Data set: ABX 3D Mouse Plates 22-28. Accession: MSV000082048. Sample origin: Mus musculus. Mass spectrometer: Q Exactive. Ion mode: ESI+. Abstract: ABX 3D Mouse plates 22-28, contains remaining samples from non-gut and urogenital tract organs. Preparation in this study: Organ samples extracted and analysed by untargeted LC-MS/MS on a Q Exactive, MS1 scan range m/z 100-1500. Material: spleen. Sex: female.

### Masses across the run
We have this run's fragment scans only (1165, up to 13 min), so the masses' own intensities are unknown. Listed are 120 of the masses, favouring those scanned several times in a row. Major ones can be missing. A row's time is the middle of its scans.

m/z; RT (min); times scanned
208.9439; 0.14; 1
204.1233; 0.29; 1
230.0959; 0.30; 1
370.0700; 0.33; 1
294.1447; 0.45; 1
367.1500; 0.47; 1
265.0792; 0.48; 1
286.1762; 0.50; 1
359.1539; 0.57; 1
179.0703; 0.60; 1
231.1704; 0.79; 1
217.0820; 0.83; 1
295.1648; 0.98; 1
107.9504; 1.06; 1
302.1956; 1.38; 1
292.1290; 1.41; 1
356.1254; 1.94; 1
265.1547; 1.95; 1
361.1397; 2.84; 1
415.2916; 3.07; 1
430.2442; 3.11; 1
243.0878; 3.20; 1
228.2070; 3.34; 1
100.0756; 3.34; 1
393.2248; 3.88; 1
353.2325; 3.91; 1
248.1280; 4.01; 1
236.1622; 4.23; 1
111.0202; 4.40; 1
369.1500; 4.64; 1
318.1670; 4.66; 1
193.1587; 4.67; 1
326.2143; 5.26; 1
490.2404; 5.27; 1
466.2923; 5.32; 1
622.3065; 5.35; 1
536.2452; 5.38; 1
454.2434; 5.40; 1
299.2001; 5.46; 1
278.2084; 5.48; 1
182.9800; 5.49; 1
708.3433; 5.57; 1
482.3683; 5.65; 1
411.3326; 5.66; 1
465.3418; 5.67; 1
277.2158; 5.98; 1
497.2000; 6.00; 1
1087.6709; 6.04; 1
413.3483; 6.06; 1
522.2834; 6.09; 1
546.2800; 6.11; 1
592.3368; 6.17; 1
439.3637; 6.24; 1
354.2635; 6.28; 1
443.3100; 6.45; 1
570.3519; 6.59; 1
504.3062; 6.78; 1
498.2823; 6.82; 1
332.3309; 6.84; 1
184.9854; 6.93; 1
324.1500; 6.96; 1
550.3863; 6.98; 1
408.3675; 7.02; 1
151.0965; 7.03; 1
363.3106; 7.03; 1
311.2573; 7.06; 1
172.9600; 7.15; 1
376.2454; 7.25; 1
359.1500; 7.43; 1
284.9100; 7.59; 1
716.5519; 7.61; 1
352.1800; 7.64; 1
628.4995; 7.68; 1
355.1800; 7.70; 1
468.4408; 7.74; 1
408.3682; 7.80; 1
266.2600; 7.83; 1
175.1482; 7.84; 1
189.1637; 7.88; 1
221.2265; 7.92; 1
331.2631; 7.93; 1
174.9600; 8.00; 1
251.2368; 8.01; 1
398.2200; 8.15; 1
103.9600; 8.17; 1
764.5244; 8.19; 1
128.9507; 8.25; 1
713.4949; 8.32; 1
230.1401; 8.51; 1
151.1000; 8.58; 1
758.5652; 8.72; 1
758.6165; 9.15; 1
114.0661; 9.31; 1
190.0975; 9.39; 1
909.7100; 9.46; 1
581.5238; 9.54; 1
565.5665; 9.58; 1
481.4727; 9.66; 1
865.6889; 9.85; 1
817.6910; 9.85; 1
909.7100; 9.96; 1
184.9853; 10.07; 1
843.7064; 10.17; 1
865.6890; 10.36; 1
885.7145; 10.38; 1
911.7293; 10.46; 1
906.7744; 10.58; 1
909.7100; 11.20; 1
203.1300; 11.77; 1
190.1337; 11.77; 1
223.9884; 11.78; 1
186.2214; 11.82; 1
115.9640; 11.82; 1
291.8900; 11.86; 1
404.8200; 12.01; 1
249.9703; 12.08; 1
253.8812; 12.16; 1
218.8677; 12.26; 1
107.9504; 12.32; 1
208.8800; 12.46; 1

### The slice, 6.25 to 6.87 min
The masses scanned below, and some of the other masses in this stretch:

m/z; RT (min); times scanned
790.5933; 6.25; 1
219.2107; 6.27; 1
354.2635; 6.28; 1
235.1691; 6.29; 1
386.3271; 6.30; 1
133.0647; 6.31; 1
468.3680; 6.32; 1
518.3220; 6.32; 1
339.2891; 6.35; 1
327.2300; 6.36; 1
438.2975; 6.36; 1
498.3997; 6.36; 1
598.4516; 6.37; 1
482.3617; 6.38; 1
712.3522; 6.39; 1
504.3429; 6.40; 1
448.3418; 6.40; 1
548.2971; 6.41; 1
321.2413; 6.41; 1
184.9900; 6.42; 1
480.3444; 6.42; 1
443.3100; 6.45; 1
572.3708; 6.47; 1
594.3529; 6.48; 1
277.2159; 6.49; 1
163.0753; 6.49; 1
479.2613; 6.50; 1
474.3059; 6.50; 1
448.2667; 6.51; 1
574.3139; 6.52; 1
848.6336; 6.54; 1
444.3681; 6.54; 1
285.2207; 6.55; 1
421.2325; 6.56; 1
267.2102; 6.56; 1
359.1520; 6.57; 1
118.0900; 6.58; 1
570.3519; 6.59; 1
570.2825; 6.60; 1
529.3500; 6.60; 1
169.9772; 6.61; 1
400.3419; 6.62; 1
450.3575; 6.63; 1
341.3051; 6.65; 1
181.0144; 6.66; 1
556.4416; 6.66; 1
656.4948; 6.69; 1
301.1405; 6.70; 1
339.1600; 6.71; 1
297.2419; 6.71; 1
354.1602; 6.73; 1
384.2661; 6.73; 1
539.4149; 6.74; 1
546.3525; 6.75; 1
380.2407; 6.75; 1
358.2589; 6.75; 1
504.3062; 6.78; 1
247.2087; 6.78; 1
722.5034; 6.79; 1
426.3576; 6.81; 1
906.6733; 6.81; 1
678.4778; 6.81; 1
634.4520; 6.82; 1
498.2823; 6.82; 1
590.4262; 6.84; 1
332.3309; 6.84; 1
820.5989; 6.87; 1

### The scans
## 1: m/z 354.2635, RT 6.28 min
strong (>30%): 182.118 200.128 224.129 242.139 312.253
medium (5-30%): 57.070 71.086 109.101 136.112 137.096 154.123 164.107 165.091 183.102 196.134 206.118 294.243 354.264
The ion is C20H36NO4+. (p = 1.00).
Fragment ions:
57.070 C4H9+
71.086 C5H11+
109.101 C8H13+
136.112 C9H14N+
137.096 C9H13O+
154.123 C9H16NO+
164.107 C10H14NO+
165.091 C10H13O2+
182.118 C10H16NO2+
183.102 C10H15O3+
196.134 C11H18NO2+
200.128 C10H18NO3+
224.129 C12H18NO3+
242.139 C12H20NO4+
294.243 C18H32NO2+ (loss of C2H4O2)
312.253 C18H34NO3+ (loss of C2H2O)
354.264 C20H36NO4+ (precursor)

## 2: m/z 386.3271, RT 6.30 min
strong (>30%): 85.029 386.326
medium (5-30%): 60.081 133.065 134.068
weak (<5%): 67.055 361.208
Ion formula probably C22H44NO4+. This scan alone may not settle the call. (p = 0.77).
Fragment ions:
60.081 C3H10N+
85.029 C4H5O2+
133.065 C9H9O+
386.326 C22H44NO4+ (precursor)

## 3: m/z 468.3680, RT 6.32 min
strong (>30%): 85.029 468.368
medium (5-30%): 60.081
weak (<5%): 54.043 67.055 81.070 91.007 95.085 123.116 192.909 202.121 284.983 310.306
[M+H]+ of CAR 20:2;O, C27H49NO5 (rule-based lipid annotation).
Fragment ions:
60.081 C3H10N+
85.029 C4H5O2+
468.368 C27H50NO5+ (precursor)

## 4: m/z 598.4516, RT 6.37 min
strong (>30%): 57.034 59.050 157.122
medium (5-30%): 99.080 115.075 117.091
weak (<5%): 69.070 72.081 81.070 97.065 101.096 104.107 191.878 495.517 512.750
Ion C30H64NO10+, likely [M+NH4]+ of C30H60O10; structure open. (p = 0.95). Class: Organooxygen compounds.
Fragment ions:
57.034 C3H5O+
59.050 C3H7O+
99.080 C6H11O+
115.075 C6H11O2+
117.091 C6H13O2+
157.122 C9H17O2+
Possible structures for C30H60O10 [M+NH4]+ (probability):
C=CCOCC(C)OCC(C)OCC(C)OCC(C)OCC(C)OCC(C)OCC(C)OCC(C)OCC(C)O (in silico), p=0.18
C=CCOC(C)COC(C)COC(C)COC(C)COC(C)COC(C)COC(C)COC(C)COC(C)CO (in silico), p=0.05
not listed, p=0.77

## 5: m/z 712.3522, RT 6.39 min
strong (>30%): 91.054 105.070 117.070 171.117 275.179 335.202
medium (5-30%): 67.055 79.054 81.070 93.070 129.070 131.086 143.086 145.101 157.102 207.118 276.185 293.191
Low-mass fragments fit 171.117 C13H15+, 157.102 C12H13+, 145.101 C11H13+, 143.086 C11H11+, 131.086 C10H11+, 129.070 C10H9+, 117.070 C9H9+, 105.070 C8H9+, 93.070 C7H9+, 91.054 C7H7+, 81.070 C6H9+, 79.054 C6H7+, 67.055 C5H7+. Commonly read as 91.054 (benzyl or tropylium), though other structures fit. Tentative formulas, best first: C35H54NO14+ 0.35.

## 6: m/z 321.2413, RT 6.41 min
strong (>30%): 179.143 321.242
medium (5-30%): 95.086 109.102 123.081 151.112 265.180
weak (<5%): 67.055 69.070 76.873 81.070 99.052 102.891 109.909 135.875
Ion formula probably C20H33O3+. (p = 0.78).
Fragment ions:
67.055 C5H7+
69.070 C5H9+
81.070 C6H9+
95.086 C7H11+
109.102 C8H13+
123.081 C8H11O+
151.112 C10H15O+
179.143 C12H19O+
265.180 C16H25O3+ (loss of C4H8)
321.242 C20H33O3+ (precursor)

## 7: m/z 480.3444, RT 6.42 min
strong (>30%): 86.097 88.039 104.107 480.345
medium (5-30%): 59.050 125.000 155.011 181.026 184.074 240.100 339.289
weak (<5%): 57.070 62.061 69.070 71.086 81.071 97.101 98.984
Ion C24H51NO6P+, likely [M+H]+ of C24H50NO6P; structure open. (p = 0.94). Class: Glycerophospholipids.
Fragment ions:
57.070 C4H9+
59.050 C3H7O+
62.061 C2H8NO+
69.070 C5H9+
86.097 C5H12N+
88.039 C3H6NO2+
104.107 C5H14NO+
125.000 C2H6O4P+
155.011 C3H8O5P+
181.026 C5H10O5P+
184.074 C5H15NO4P+
240.100 C8H19NO5P+
339.289 C21H39O3+
480.345 C24H51NO6P+ (precursor)

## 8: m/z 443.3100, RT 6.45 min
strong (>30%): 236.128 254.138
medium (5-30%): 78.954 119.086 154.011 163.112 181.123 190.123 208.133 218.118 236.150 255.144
Ion formula probably C23H43N2O6+. Another ion of the same compound would help confirm this. (p = 0.57).
Fragment ions:
119.086 C9H11+
163.112 C11H15O+
181.123 C11H17O2+
190.123 C12H16NO+
208.133 C12H18NO2+
218.118 C13H16NO2+
236.128 C13H18NO3+
236.150 C10H22NO5+
254.138 C13H20NO4+

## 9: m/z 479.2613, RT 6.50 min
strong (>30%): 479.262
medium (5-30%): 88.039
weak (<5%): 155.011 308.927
The ion is C24H40NaO8+. Another ion of the same compound would help confirm this.

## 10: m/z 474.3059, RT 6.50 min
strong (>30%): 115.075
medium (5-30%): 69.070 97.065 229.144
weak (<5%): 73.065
[M+NH4]+ of C24H40O8; best candidate, uncertain: 1,8,15,22-tetraoxacyclooctacosane-2,9,16,23-tetrone, O=C1CCCCCOC(=O)CCCCCOC(=O)CCCCCOC(=O)CCCCCO1. (p = 0.55).
Fragment ions:
69.070 C5H9+
97.065 C6H9O+
115.075 C6H11O2+
229.144 C12H21O4+
Possible structures for C24H40O8 [M+NH4]+ (probability):
1,8,15,22-tetraoxacyclooctacosane-2,9,16,23-tetrone, O=C1CCCCCOC(=O)CCCCCOC(=O)CCCCCOC(=O)CCCCCO1, p=0.55
CC1CCCC(=O)OC(C)CCCC(=O)OC(C)CCCC(=O)OC(C)CCCC(=O)O1 (in silico), p=0.04
not listed, p=0.41

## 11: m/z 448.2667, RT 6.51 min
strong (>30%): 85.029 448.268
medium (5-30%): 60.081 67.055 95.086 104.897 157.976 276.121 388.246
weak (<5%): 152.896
Ion formula probably C23H39NNaO6+. This scan alone may not settle the call. (p = 0.79).
Fragment ions:
60.081 C3H10N+
67.055 C5H7+
85.029 C4H5O2+
95.086 C7H11+
276.121 C13H19NNaO4+
388.246 C21H35NNaO4+ (loss of C2H4O2)
448.268 C23H39NNaO6+ (precursor)

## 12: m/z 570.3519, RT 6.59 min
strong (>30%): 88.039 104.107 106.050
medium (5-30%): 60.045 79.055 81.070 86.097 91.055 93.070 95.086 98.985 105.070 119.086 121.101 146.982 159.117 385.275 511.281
Ion C28H54NNaO7P+, likely [M+Na]+ of C28H54NO7P; structure open. (p = 0.89). Class: Glycerophospholipids. This scan alone may not settle the call.
Fragment ions:
60.045 C2H6NO+
79.055 C6H7+
81.070 C6H9+
86.097 C5H12N+
88.039 C3H6NO2+
91.055 C7H7+
93.070 C7H9+
95.086 C7H11+
104.107 C5H14NO+
105.070 C8H9+
106.050 C3H8NO3+
119.086 C9H11+
121.101 C9H13+
146.982 C2H5NaO4P+
159.117 C12H15+
385.275 C25H37O3+
511.281 C25H45NaO7P+ (loss of C3H9N)

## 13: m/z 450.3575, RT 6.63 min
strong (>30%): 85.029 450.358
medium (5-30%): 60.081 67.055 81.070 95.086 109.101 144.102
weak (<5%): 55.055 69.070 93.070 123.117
The ion is C27H48NO4+. (p = 1.00). Class: Fatty Acyls.
Fragment ions:
55.055 C4H7+
60.081 C3H10N+
67.055 C5H7+
69.070 C5H9+
81.070 C6H9+
85.029 C4H5O2+
95.086 C7H11+
109.101 C8H13+
123.117 C9H15+
144.102 C7H14NO2+
450.358 C27H48NO4+ (precursor)

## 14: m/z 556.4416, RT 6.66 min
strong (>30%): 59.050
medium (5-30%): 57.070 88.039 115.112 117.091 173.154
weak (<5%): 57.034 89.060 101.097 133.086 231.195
Ion C28H62NO9+, likely [M+NH4]+ of C28H58O9; structure open. (p = 0.97). Class: Organooxygen compounds.
Fragment ions:
57.070 C4H9+
59.050 C3H7O+
115.112 C7H15O+
117.091 C6H13O2+
173.154 C10H21O2+
Possible structures for C28H58O9 [M+NH4]+ (probability):
CCCCOCC(C)OCC(C)OCC(C)OCC(C)OCC(C)OCC(C)OCC(C)OCC(C)O, p=0.49
CCCCOC(C)COC(C)COC(C)COC(C)COC(C)COC(C)COC(C)COC(C)CO, p=0.08
not listed, p=0.43

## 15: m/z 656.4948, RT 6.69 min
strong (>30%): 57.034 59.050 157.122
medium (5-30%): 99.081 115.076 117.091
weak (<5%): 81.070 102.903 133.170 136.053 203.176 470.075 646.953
Ion C33H70NO11+, likely [M+NH4]+ of C33H66O11; structure open. (p = 0.96). Class: Organooxygen compounds.
Fragment ions:
57.034 C3H5O+
59.050 C3H7O+
99.081 C6H11O+
115.076 C6H11O2+
117.091 C6H13O2+
157.122 C9H17O2+
Possible structures for C33H66O11 [M+NH4]+ (probability):
C=CCOCC(C)OCC(C)OCC(C)OCC(C)OCC(C)OCC(C)OCC(C)OCC(C)OCC(C)OCC(C)O (in silico), p=0.10
C=CCOC(C)COC(C)COC(C)COC(C)COC(C)COC(C)COC(C)COC(C)COC(C)COC(C)CO (in silico), p=0.08
CCC(C)(C)C(=O)OCC(C)OCC(C)OCC(C)OCC(C)OCC(C)OCC(C)OCC(C)OCC(C)OCC(C)O, p=0.03
C=CCOCCCOCCCOCCCOCCCOCCCOCCCOCCCOCCCOCCCOCC(C)O, p=0.03
not listed, p=0.76

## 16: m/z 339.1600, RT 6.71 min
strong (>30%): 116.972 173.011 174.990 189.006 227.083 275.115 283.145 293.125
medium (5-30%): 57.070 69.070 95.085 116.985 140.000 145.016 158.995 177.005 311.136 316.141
Low-mass fragments fit 95.085 C7H11+, 69.070 C5H9+, 57.070 C4H9+.

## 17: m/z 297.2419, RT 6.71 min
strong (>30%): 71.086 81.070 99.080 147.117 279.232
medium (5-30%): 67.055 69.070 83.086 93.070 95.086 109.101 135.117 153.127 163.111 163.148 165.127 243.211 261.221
The ion is C18H33O3+. (p = 1.00).
Fragment ions:
67.055 C5H7+
69.070 C5H9+
71.086 C5H11+
81.070 C6H9+
83.086 C6H11+
93.070 C7H9+
95.086 C7H11+
99.080 C6H11O+
109.101 C8H13+
135.117 C10H15+
147.117 C11H15+
153.127 C10H17O+
163.111 C11H15O+
163.148 C12H19+
165.127 C11H17O+
243.211 C18H27+ (loss of 3 H2O)
261.221 C18H29O+ (loss of 2 H2O)
279.232 C18H31O2+ (loss of H2O)

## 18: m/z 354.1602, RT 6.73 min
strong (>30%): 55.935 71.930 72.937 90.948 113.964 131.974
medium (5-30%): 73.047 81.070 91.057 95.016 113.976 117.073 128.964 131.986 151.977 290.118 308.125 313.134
Probably not a sample metabolite as such: iron adduct ion, FeC16H30N2O3+. (p = 0.75)

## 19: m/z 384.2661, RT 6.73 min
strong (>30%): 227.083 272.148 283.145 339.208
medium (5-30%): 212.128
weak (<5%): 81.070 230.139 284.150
Precursor loses C2H7N to 339.208. Tentative formulas, best first: C21H39NO3P+ 0.15.

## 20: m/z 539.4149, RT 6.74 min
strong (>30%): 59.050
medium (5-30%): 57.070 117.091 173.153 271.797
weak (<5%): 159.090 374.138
Appears at about the same time as scan 14, and the two masses fit one molecule, C28H58O9, as [M+NH4]+ there and [M+H]+ here. That would make the ion C28H59O9+.
Fragment ions:
57.070 C4H9+
59.050 C3H7O+
117.091 C6H13O2+
173.153 C10H21O2+
Possible structures for C28H58O9 [M+H]+ (probability):
CCCCOCC(C)OCC(C)OCC(C)OCC(C)OCC(C)OCC(C)OCC(C)OCC(C)O, p=0.11
CCCCOC(C)COC(C)COC(C)COC(C)COC(C)COC(C)COC(C)COC(C)CO, p=0.06
not listed, p=0.83

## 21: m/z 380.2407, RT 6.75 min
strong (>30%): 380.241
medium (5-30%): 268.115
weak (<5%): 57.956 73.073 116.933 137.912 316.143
Ion formula probably C19H35NNaO5+. (p = 0.50).
Fragment ions:
268.115 C11H19NNaO5+
380.241 C19H35NNaO5+ (precursor)

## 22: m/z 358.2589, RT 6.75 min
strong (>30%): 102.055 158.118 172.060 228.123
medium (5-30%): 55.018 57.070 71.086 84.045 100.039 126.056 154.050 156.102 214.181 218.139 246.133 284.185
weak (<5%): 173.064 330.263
Ion C19H36NO5+, likely [M+H]+ of C19H35NO5; structure open. (p = 0.92). Class: Carboxylic acids and derivatives.
Fragment ions:
55.018 C3H3O+
57.070 C4H9+
71.086 C5H11+
84.045 C4H6NO+
100.039 C4H6NO2+
102.055 C4H8NO2+
126.056 C6H8NO2+
154.050 C7H8NO3+
156.102 C8H14NO2+
158.118 C8H16NO2+
172.060 C7H10NO4+
214.181 C12H24NO2+
218.139 C10H20NO4+
228.123 C11H18NO4+
246.133 C11H20NO5+
284.185 C15H26NO4+ (loss of C4H10O)

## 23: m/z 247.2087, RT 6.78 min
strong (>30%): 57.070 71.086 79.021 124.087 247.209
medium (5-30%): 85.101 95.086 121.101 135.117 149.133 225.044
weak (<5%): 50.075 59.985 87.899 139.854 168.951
Ion C14H31OS+, likely [M+H]+ of C14H30OS; structure open. (p = 0.96).
Fragment ions:
57.070 C4H9+
71.086 C5H11+
79.021 C2H7OS+
85.101 C6H13+
95.086 C7H11+
247.209 C14H31OS+ (precursor)
Possible structures for C14H30OS [M+H]+ (probability):
1-ethylsulfinyldodecane, CCCCCCCCCCCCS(=O)CC, p=0.47
not listed, p=0.53

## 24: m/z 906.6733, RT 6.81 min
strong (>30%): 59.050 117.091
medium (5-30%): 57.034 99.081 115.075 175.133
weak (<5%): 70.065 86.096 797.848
[M+NH4]+ of C45H92O16, probably CC(O)COC(C)COC(C)COC(C)COC(C)COC(C)COC(C)COC(C)COC(C)COC(C)COC(C)COC(C)COC(C)COC(C)COC(C)CO. (p = 0.78). Class: Organooxygen compounds.
Fragment ions:
57.034 C3H5O+
59.050 C3H7O+
99.081 C6H11O+
115.075 C6H11O2+
117.091 C6H13O2+
175.133 C9H19O3+
Possible structures for C45H92O16 [M+NH4]+ (probability):
CC(O)COC(C)COC(C)COC(C)COC(C)COC(C)COC(C)COC(C)COC(C)COC(C)COC(C)COC(C)COC(C)COC(C)COC(C)CO, p=0.78
not listed, p=0.22

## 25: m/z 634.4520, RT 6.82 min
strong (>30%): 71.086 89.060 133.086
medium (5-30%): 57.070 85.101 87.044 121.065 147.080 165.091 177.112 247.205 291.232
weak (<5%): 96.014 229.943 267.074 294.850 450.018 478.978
C33H60O10, [M+NH4]+: Nonoxynol-9 or an isomer (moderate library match). CCCCCCCCCc1ccc(OCCOCCOCCOCCOCCOCCOCCOCCOCCO)cc1. Belongs to Benzenoids > Phenol ethers.
Fragment ions:
57.070 C4H9+
71.086 C5H11+
85.101 C6H13+
87.044 C4H7O2+
89.060 C4H9O2+
121.065 C8H9O+
133.086 C6H13O3+
147.080 C10H11O+
165.091 C10H13O2+
177.112 C8H17O4+
247.205 C17H27O+
291.232 C19H31O2+

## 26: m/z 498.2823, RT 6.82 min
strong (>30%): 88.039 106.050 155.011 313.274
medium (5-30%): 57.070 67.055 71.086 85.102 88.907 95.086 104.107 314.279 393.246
A weak lead: LPS 16:0, C22H44NO9P, [M+H]+. (p = 0.59).
Fragment ions:
57.070 C4H9+
67.055 C5H7+
71.086 C5H11+
85.102 C6H13+
88.039 C3H6NO2+
95.086 C7H11+
104.107 C5H14NO+
106.050 C3H8NO3+
155.011 C3H8O5P+
313.274 C19H37O3+

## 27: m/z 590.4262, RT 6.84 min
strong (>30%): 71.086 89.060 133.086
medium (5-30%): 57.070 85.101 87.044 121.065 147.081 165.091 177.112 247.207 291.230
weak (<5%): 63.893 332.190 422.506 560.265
Ion C31H60NO9+, likely [M+NH4]+ of C31H56O9; structure open. (p = 0.98). Class: Phenol ethers.
Fragment ions:
57.070 C4H9+
71.086 C5H11+
85.101 C6H13+
87.044 C4H7O2+
121.065 C8H9O+
147.081 C10H11O+
165.091 C10H13O2+
247.207 C17H27O+
Possible structures for C31H56O9 [M+NH4]+ (probability):
CCCCCCCCCc1ccc(OCCOCCOCCOCCOCCOCCOCCOCCO)cc1, p=0.42
CCCCCCC(C)(C)c1ccc(OCCOCCOCCOCCOCCOCCOCCOCCO)cc1, p=0.07
CCC(C)CCC(CC)c1ccc(OCCOCCOCCOCCOCCOCCOCCOCCO)cc1, p=0.03
not listed, p=0.48

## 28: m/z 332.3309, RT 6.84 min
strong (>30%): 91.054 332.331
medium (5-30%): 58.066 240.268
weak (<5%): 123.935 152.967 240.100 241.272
The ion is C23H42N+. (p = 1.00). Class: Benzene and substituted derivatives.
Fragment ions:
58.066 C3H8N+
91.054 C7H7+
240.268 C16H34N+ (loss of C7H8)
332.331 C23H42N+ (precursor)

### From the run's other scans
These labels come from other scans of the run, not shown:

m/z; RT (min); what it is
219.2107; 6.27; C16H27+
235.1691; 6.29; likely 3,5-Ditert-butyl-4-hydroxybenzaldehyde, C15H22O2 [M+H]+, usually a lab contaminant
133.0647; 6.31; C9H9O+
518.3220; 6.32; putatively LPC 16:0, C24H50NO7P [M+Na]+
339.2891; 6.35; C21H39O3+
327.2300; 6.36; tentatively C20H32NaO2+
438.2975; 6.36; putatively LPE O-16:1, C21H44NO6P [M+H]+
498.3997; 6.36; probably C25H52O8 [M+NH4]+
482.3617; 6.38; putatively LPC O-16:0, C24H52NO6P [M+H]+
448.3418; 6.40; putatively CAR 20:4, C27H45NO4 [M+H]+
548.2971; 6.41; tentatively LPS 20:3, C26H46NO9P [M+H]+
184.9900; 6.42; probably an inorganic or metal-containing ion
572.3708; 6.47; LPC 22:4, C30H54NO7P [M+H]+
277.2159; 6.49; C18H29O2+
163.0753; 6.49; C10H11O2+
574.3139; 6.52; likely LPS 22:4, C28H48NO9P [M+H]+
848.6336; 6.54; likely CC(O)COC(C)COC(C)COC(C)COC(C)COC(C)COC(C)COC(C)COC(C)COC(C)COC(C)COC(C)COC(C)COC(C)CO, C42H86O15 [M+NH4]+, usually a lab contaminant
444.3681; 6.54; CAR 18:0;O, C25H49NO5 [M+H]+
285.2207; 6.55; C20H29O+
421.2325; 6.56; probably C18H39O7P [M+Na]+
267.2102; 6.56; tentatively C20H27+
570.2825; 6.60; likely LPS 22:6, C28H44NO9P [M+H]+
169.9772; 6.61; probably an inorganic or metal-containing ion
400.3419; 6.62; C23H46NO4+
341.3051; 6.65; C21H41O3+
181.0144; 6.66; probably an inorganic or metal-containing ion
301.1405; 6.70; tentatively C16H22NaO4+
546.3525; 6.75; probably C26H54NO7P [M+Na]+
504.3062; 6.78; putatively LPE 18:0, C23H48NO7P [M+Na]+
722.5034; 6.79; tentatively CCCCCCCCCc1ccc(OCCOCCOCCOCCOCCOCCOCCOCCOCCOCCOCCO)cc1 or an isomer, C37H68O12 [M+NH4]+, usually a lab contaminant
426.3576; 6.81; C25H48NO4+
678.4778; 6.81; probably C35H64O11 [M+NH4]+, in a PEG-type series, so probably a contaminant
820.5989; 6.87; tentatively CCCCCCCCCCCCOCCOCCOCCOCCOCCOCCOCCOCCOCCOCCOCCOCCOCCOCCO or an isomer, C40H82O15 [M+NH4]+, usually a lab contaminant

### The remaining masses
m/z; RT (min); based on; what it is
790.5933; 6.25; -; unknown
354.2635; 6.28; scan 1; C20H36NO4+
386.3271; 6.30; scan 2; tentatively C22H44NO4+
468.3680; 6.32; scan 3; CAR 20:2;O, C27H49NO5 [M+H]+
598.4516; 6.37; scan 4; probably C30H60O10 [M+NH4]+
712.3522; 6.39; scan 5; unknown
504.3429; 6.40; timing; probably [M+Na]+ of the molecule that gives 482.3617 (putatively LPC O-16:0)
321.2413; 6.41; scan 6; tentatively C20H33O3+
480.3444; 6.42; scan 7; probably C24H50NO6P [M+H]+
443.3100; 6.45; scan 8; tentatively C23H43N2O6+
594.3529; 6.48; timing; probably [M+Na]+ of the molecule that gives 572.3708 (LPC 22:4)
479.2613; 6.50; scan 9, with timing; probably [M+Na]+ of the molecule that gives 474.3059 (C24H40O8), usually a lab contaminant
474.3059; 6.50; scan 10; tentatively 1,8,15,22-tetraoxacyclooctacosane-2,9,16,23-tetrone, C24H40O8 [M+NH4]+, usually a lab contaminant
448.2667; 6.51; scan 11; tentatively C23H39NNaO6+
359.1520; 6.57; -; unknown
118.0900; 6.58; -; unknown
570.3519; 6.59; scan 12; probably C28H54NO7P [M+Na]+
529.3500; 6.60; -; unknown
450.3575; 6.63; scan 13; C27H48NO4+
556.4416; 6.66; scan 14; probably C28H58O9 [M+NH4]+, in a PEG-type series, so probably a contaminant
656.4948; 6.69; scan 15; probably C33H66O11 [M+NH4]+
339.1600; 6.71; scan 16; unknown
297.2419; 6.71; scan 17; C18H33O3+
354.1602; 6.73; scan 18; probably an iron adduct ion
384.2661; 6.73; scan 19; unknown
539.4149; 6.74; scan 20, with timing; probably [M+H]+ of the molecule that gives 556.4416 (C28H58O9), in a PEG-type series, so probably a contaminant
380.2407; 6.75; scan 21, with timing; probably [M+Na]+ of the molecule that gives 358.2589 (C19H35NO5)
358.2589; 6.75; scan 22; probably C19H35NO5 [M+H]+
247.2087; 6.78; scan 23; probably C14H30OS [M+H]+
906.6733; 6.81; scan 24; likely CC(O)COC(C)COC(C)COC(C)COC(C)COC(C)COC(C)COC(C)COC(C)COC(C)COC(C)COC(C)COC(C)COC(C)COC(C)CO, C45H92O16 [M+NH4]+, usually a lab contaminant
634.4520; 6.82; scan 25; tentatively Nonoxynol-9 or an isomer, C33H60O10 [M+NH4]+, usually a lab contaminant
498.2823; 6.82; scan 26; tentatively LPS 16:0, C22H44NO9P [M+H]+
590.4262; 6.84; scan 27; probably C31H56O9 [M+NH4]+, in a PEG-type series, so probably a contaminant
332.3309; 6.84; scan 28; C23H42N+

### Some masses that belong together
- At 6.38 min, 2 masses probably come from one molecule, putatively LPC O-16:0 (C24H52NO6P): 482.3617 [M+H]+ and 504.3429 [M+Na]+.
- At 6.47 min, 2 masses probably come from one molecule, LPC 22:4 (C30H54NO7P): 572.3708 [M+H]+ and 594.3529 [M+Na]+.
- At 6.50 min, 2 masses probably come from one molecule, tentatively 1,8,15,22-tetraoxacyclooctacosane-2,9,16,23-tetrone (C24H40O8), usually a lab contaminant: 474.3059 [M+NH4]+ and 479.2613 [M+Na]+.
- At 6.66 min, 2 masses probably come from one molecule, C28H58O9, in a PEG-type series, so probably a contaminant: 556.4416 [M+NH4]+ and 539.4149 [M+H]+.
- At 6.75 min, 2 masses probably come from one molecule, C19H35NO5: 358.2589 [M+H]+ and 380.2407 [M+Na]+.